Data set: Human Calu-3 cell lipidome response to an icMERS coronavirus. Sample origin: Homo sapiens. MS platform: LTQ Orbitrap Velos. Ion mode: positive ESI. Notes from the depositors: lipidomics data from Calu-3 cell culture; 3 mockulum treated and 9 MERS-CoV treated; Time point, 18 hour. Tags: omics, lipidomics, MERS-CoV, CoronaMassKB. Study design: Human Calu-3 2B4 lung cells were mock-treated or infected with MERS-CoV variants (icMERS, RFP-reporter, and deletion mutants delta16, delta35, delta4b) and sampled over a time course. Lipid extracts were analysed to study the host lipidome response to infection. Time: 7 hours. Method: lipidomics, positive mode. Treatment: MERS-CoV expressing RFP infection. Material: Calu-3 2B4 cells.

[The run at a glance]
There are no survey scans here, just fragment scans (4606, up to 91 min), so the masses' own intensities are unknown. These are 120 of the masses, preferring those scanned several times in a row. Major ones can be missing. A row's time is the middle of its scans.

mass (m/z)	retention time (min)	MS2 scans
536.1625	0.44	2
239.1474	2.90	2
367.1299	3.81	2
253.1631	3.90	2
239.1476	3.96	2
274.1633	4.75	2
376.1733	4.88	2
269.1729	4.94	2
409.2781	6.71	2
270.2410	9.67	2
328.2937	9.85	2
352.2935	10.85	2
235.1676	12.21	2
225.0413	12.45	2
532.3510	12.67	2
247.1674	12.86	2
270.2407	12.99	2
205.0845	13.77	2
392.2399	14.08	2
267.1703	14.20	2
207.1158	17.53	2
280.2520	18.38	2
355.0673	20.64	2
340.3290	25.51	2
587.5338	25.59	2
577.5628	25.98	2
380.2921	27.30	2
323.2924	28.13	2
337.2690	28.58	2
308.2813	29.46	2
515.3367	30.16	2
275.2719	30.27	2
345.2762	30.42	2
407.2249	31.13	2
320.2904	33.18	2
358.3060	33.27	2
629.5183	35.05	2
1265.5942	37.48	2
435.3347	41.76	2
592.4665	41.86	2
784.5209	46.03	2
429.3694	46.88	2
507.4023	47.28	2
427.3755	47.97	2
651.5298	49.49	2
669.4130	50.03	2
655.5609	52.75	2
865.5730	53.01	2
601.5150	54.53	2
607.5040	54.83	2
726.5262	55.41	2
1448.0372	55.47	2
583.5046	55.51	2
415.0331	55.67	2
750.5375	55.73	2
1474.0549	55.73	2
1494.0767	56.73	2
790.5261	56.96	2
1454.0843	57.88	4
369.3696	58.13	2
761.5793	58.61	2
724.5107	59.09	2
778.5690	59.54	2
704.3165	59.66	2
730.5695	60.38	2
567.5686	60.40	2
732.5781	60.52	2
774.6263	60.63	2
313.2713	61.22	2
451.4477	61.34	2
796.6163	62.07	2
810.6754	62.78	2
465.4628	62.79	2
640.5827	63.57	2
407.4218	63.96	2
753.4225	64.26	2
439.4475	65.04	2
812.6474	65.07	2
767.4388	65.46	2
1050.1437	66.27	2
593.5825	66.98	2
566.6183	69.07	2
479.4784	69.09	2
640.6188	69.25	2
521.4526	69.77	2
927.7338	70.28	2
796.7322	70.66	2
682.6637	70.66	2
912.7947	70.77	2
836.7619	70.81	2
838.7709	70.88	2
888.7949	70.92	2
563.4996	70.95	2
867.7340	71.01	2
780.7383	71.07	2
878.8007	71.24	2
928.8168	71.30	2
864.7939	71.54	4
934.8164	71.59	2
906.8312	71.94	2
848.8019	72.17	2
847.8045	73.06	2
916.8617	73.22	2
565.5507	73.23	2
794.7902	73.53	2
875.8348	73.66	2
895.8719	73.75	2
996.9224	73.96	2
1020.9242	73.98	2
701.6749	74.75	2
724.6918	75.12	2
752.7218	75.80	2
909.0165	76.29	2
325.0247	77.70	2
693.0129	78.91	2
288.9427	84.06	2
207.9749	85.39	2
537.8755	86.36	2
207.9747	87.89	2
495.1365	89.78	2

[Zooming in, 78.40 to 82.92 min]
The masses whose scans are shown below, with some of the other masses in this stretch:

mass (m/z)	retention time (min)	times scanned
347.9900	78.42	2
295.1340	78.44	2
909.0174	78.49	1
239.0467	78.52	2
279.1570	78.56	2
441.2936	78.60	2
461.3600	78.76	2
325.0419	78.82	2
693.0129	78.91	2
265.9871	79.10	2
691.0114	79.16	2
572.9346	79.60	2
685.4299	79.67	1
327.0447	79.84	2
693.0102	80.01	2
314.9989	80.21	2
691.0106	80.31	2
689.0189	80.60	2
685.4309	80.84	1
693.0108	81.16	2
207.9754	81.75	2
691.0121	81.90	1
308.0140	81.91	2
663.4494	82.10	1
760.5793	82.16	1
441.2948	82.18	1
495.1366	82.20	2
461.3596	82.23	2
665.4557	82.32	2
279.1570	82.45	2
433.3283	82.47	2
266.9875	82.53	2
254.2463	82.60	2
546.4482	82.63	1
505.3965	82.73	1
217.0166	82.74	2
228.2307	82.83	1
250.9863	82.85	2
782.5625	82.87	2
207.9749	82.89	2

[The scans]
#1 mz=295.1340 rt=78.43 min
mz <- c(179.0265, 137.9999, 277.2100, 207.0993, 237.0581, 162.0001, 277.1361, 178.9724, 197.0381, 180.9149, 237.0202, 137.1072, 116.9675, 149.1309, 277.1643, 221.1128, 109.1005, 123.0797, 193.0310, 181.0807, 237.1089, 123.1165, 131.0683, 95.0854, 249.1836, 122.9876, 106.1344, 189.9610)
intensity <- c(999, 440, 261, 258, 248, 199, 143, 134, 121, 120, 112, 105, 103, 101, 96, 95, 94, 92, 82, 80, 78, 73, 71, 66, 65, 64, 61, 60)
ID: Low-mass fragments fit 123.1165 C9H15+, 109.1005 C8H13+, 95.0854 C7H11+.

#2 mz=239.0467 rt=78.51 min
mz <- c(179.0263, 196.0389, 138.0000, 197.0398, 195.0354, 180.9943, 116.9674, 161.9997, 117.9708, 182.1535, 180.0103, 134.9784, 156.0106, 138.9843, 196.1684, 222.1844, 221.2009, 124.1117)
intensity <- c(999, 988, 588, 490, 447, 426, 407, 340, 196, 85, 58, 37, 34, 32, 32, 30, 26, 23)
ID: Likely inorganic or metal-containing ion. This scan alone may not settle the call.

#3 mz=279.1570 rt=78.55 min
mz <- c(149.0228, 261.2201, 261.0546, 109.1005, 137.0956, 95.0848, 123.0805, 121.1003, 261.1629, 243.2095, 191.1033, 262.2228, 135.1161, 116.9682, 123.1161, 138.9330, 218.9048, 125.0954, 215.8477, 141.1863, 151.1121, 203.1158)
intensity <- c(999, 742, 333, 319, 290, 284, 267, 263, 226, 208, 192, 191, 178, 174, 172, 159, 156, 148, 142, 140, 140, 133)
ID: Low-mass fragments fit 137.0956 C9H13O+, 135.1161 C10H15+, 125.0954 C8H13O+, 123.1161 C9H15+, 123.0805 C8H11O+, 121.1003 C9H13+, 109.1005 C8H13+, 95.0848 C7H11+.

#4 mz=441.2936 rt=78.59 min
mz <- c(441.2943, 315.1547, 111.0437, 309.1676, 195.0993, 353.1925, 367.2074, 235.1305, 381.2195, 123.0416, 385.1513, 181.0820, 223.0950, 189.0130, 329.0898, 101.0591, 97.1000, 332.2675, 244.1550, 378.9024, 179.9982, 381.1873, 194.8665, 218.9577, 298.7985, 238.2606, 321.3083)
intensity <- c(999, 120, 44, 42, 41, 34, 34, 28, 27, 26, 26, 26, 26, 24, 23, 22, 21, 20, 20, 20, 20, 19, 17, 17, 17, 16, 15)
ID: Tentatively Diisononyl phthalate, CC(C)CCCCCCOC(=O)c1ccccc1C(=O)OCCCCCCC(C)C or a related isomer (C26H42O4, [M+Na]+). Class: Benzene and substituted derivatives.
Annotated peaks: 97.1000 C7H13+; 101.0591 C5H9O2+; 111.0437 C6H7O2+; 123.0416 C5H8NaO2+; 181.0820 C8H14NaO3+; 195.0993 C9H16NaO3+; 223.0950 C12H15O4+; 235.1305 C12H20NaO3+; 315.1547 C17H24NaO4+; 441.2943 precursor

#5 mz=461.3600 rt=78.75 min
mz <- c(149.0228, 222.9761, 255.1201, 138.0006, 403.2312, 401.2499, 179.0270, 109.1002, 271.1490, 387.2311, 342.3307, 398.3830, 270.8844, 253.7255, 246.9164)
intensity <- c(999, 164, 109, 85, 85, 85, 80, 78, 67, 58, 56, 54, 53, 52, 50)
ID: Best ion formula, uncertain: C29H49O4+. This scan alone may not settle the call.
Annotated peaks: 109.1002 C8H13+; 149.0228 C8H5O3+

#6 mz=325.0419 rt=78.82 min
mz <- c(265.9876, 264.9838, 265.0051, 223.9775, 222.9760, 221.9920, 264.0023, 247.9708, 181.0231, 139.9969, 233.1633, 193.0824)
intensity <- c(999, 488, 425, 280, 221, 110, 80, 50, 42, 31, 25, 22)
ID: Likely calcium adduct ion: CaC16H15NO2S+.

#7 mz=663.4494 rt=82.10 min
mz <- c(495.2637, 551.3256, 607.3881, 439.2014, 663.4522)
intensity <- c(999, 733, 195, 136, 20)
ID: Tentatively Tris(2,4-di-tert-butylphenyl)phosphate, CC(C)(C)c1ccc(OP(=O)(Oc2ccc(C(C)(C)C)cc2C(C)(C)C)Oc2ccc(C(C)(C)C)cc2C(C)(C)C)c(C(C)(C)C)c1 (C42H63O4P, [M+H]+). Class: Organic phosphoric acids and derivatives.
Structure candidates for C42H63O4P [M+H]+, most likely first: Tris(2,4-di-tert-butylphenyl)phosphate, CC(C)(C)c1ccc(OP(=O)(Oc2ccc(C(C)(C)C)cc2C(C)(C)C)Oc2ccc(C(C)(C)C)cc2C(C)(C)C)c(C(C)(C)C)c1: 54%; tris(3,5-ditert-butylphenyl) phosphate, CC(C)(C)c1cc(OP(=O)(Oc2cc(C(C)(C)C)cc(C(C)(C)C)c2)Oc2cc(C(C)(C)C)cc(C(C)(C)C)c2)cc(C(C)(C)C)c1: 4%; none of these: 42%
Annotated peaks: 439.2014 C26H32O4P+; 495.2637 C30H40O4P+; 551.3256 C34H48O4P+; 607.3881 C38H56O4P+ (loss of C4H8); 663.4522 precursor

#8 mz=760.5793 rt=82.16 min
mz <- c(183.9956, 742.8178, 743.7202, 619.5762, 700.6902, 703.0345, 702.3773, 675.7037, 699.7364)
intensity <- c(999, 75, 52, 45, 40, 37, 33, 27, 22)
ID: The ion is C42H83NO8P+. This scan alone may not settle the call.

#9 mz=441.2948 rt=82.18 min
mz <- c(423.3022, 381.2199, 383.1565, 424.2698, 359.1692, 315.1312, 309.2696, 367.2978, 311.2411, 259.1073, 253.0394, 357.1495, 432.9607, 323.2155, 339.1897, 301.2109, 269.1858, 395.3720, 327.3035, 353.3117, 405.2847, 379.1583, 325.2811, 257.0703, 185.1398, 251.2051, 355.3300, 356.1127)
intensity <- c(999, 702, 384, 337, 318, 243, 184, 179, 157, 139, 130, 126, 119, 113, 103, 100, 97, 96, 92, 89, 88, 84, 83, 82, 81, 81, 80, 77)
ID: Best ion formula, uncertain: C26H42NaO4+. This ion alone may not settle the call.

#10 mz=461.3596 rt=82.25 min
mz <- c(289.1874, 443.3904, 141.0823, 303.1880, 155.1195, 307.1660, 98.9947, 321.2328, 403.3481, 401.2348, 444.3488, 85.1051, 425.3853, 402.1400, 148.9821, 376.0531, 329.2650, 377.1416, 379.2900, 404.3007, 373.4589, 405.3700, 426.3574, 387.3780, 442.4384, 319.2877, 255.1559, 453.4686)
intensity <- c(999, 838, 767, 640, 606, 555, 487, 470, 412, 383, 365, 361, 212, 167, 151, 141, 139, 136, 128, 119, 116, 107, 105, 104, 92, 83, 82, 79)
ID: Best ion formula, uncertain: C29H49O4+. This scan alone may not settle the call. Some main peaks are unassigned, so the spectrum may be mixed.

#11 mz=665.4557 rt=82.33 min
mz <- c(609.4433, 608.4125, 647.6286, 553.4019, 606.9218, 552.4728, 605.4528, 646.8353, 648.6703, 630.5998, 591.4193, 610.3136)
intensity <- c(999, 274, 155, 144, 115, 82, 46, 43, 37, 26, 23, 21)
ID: Tentatively Tris(2,4-di-tert-butylphenyl)phosphate, CC(C)(C)c1ccc(OP(=O)(Oc2ccc(C(C)(C)C)cc2C(C)(C)C)Oc2ccc(C(C)(C)C)cc2C(C)(C)C)c(C(C)(C)C)c1 (C42H63O4P, [M+H]+). What was isolated is the M+2 isotope of that ion.

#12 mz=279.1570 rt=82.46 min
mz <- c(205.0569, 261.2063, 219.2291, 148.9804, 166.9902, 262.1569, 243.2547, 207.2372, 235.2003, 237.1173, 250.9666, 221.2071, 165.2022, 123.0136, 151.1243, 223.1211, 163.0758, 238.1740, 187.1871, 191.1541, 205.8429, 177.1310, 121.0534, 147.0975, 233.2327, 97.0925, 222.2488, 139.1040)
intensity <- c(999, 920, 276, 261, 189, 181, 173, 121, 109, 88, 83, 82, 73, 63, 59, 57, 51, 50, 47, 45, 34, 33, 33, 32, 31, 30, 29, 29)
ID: The ion is C16H23O4+. This scan alone may not settle the call. Some main peaks are unassigned, so the spectrum may be mixed.

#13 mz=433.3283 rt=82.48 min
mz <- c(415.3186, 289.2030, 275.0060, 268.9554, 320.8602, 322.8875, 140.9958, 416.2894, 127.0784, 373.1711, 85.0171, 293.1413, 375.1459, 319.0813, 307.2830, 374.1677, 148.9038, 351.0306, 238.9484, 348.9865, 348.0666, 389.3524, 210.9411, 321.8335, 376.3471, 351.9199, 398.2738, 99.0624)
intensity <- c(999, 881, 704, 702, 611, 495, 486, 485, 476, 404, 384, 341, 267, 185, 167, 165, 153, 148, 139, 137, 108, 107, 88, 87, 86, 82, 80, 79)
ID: Best ion formula, uncertain: C27H45O4+. Some main peaks are unassigned, so the spectrum may be mixed.

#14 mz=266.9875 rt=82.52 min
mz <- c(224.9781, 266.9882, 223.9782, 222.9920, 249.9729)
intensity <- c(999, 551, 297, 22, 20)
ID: Likely inorganic or metal-containing ion.

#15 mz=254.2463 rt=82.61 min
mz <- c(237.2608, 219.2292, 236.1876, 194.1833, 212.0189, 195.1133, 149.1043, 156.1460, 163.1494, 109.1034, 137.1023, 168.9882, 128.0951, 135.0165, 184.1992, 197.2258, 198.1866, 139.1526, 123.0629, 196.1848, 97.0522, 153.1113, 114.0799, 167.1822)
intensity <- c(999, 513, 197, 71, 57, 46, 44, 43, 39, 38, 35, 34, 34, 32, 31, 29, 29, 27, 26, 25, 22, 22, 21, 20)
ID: The ion is C16H32NO+. This scan alone may not settle the call. Some main peaks are unassigned, so the spectrum may be mixed.

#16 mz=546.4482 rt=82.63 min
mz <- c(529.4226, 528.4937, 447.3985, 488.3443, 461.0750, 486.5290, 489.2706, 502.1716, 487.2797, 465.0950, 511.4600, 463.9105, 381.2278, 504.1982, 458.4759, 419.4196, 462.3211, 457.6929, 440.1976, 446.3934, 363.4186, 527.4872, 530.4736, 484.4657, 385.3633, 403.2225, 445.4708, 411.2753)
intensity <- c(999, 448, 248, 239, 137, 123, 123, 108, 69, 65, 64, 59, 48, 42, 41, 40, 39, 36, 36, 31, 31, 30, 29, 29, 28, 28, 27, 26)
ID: Best ion formula, uncertain: C34H60NO4+.
Annotated peaks: 447.3985 C33H51+; 529.4226 C34H57O4+ (loss of NH3)

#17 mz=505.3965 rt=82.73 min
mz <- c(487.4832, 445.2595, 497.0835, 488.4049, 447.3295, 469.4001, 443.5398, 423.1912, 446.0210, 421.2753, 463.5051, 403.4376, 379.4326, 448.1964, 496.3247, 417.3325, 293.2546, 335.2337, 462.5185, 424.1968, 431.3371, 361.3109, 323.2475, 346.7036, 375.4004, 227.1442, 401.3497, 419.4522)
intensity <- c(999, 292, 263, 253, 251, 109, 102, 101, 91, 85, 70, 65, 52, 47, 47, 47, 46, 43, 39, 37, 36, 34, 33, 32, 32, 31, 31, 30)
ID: Best ion formula, uncertain: C30H53N2O4+. This scan alone may not settle the call.

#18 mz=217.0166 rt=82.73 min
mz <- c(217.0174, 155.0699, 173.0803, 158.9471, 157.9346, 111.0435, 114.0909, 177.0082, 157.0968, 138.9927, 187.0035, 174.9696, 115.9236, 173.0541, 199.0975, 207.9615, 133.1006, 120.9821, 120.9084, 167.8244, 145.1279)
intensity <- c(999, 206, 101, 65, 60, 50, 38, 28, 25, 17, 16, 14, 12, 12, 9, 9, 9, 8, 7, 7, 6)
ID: Low-mass fragments fit 111.0435 C6H7O2+.

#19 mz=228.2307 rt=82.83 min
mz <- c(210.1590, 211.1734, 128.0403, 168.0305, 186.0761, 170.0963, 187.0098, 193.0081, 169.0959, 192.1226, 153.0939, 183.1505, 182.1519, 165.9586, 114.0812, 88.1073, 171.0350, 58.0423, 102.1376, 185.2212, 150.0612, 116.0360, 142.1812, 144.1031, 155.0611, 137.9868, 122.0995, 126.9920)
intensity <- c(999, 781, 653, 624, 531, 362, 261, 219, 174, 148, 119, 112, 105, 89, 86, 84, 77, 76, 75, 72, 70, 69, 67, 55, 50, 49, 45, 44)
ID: Best ion formula, uncertain: C14H30NO+. Some main peaks are unassigned, so the spectrum may be mixed.

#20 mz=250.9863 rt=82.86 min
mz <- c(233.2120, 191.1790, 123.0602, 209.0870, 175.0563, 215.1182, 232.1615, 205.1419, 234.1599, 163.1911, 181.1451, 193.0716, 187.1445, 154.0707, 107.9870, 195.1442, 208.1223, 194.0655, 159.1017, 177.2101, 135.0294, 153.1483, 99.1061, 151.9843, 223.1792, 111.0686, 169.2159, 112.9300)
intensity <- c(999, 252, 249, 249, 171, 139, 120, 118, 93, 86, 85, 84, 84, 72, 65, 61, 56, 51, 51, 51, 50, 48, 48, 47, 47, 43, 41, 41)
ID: Likely inorganic or metal-containing ion. This scan alone may not settle the call.

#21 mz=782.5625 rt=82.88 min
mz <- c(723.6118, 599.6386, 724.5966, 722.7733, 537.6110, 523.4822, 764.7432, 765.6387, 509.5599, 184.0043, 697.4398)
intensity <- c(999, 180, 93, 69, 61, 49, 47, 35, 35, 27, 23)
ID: The ion is C42H82NNaO8P+. This scan alone may not settle the call. Some main peaks are unassigned, so the spectrum may be mixed.

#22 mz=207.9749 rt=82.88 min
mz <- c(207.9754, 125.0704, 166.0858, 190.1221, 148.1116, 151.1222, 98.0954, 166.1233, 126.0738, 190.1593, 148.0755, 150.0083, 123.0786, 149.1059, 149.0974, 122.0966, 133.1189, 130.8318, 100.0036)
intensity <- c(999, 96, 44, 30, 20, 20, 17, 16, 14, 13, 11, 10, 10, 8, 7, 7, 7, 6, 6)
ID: No annotation.

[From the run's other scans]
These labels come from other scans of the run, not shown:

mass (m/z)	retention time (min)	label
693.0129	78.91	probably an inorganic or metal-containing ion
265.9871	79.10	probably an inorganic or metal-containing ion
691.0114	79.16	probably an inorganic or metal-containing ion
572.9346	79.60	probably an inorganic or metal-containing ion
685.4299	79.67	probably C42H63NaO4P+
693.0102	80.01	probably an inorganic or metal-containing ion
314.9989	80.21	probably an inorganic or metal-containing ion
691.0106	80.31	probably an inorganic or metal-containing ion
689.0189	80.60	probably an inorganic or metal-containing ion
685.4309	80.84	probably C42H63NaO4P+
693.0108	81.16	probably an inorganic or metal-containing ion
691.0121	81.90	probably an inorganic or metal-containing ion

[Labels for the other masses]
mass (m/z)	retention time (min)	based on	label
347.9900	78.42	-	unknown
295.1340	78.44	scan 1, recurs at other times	unknown (perhaps background, or a peak's tail)
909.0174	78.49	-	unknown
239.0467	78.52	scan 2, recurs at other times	probably an inorganic or metal-containing ion (perhaps background, or a peak's tail)
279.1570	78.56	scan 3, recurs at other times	unknown (perhaps background, or a peak's tail)
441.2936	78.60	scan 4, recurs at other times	tentatively Diisononyl phthalate or an isomer, C26H42O4 [M+Na]+, usually a lab contaminant (perhaps background, or a peak's tail)
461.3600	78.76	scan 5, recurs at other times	tentatively C29H49O4+ (perhaps background, or a peak's tail)
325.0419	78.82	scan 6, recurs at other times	probably a calcium adduct ion (perhaps background, or a peak's tail)
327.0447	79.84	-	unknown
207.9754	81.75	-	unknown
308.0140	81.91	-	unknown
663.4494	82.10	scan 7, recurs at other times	tentatively Tris(2,4-di-tert-butylphenyl)phosphate, C42H63O4P [M+H]+, usually a lab contaminant (perhaps background, or a peak's tail)
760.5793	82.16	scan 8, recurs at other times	probably C42H83NO8P+ (perhaps background, or a peak's tail)
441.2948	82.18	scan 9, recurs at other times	tentatively C26H42NaO4+ (perhaps background, or a peak's tail)
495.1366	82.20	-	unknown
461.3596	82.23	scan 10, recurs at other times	tentatively C29H49O4+ (the spectrum may be mixed) (perhaps background, or a peak's tail)
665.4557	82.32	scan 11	perhaps an isotope peak of C42H64O4P+
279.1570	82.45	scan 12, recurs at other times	probably C16H23O4+ (the spectrum may be mixed) (perhaps background, or a peak's tail)
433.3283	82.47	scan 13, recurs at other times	tentatively C27H45O4+ (the spectrum may be mixed) (perhaps background, or a peak's tail)
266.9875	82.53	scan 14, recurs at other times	probably an inorganic or metal-containing ion (perhaps background, or a peak's tail)
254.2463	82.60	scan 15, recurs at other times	probably C16H32NO+ (the spectrum may be mixed) (perhaps background, or a peak's tail)
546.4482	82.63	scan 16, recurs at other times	tentatively C34H60NO4+ (perhaps background, or a peak's tail)
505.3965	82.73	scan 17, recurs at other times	tentatively C30H53N2O4+ (perhaps background, or a peak's tail)
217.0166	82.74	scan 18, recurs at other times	unknown (perhaps background, or a peak's tail)
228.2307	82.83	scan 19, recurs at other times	tentatively C14H30NO+ (the spectrum may be mixed) (perhaps background, or a peak's tail)
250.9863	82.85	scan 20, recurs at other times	probably an inorganic or metal-containing ion (perhaps background, or a peak's tail)
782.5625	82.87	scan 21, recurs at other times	probably C42H82NNaO8P+ (the spectrum may be mixed) (perhaps background, or a peak's tail)
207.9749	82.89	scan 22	unknown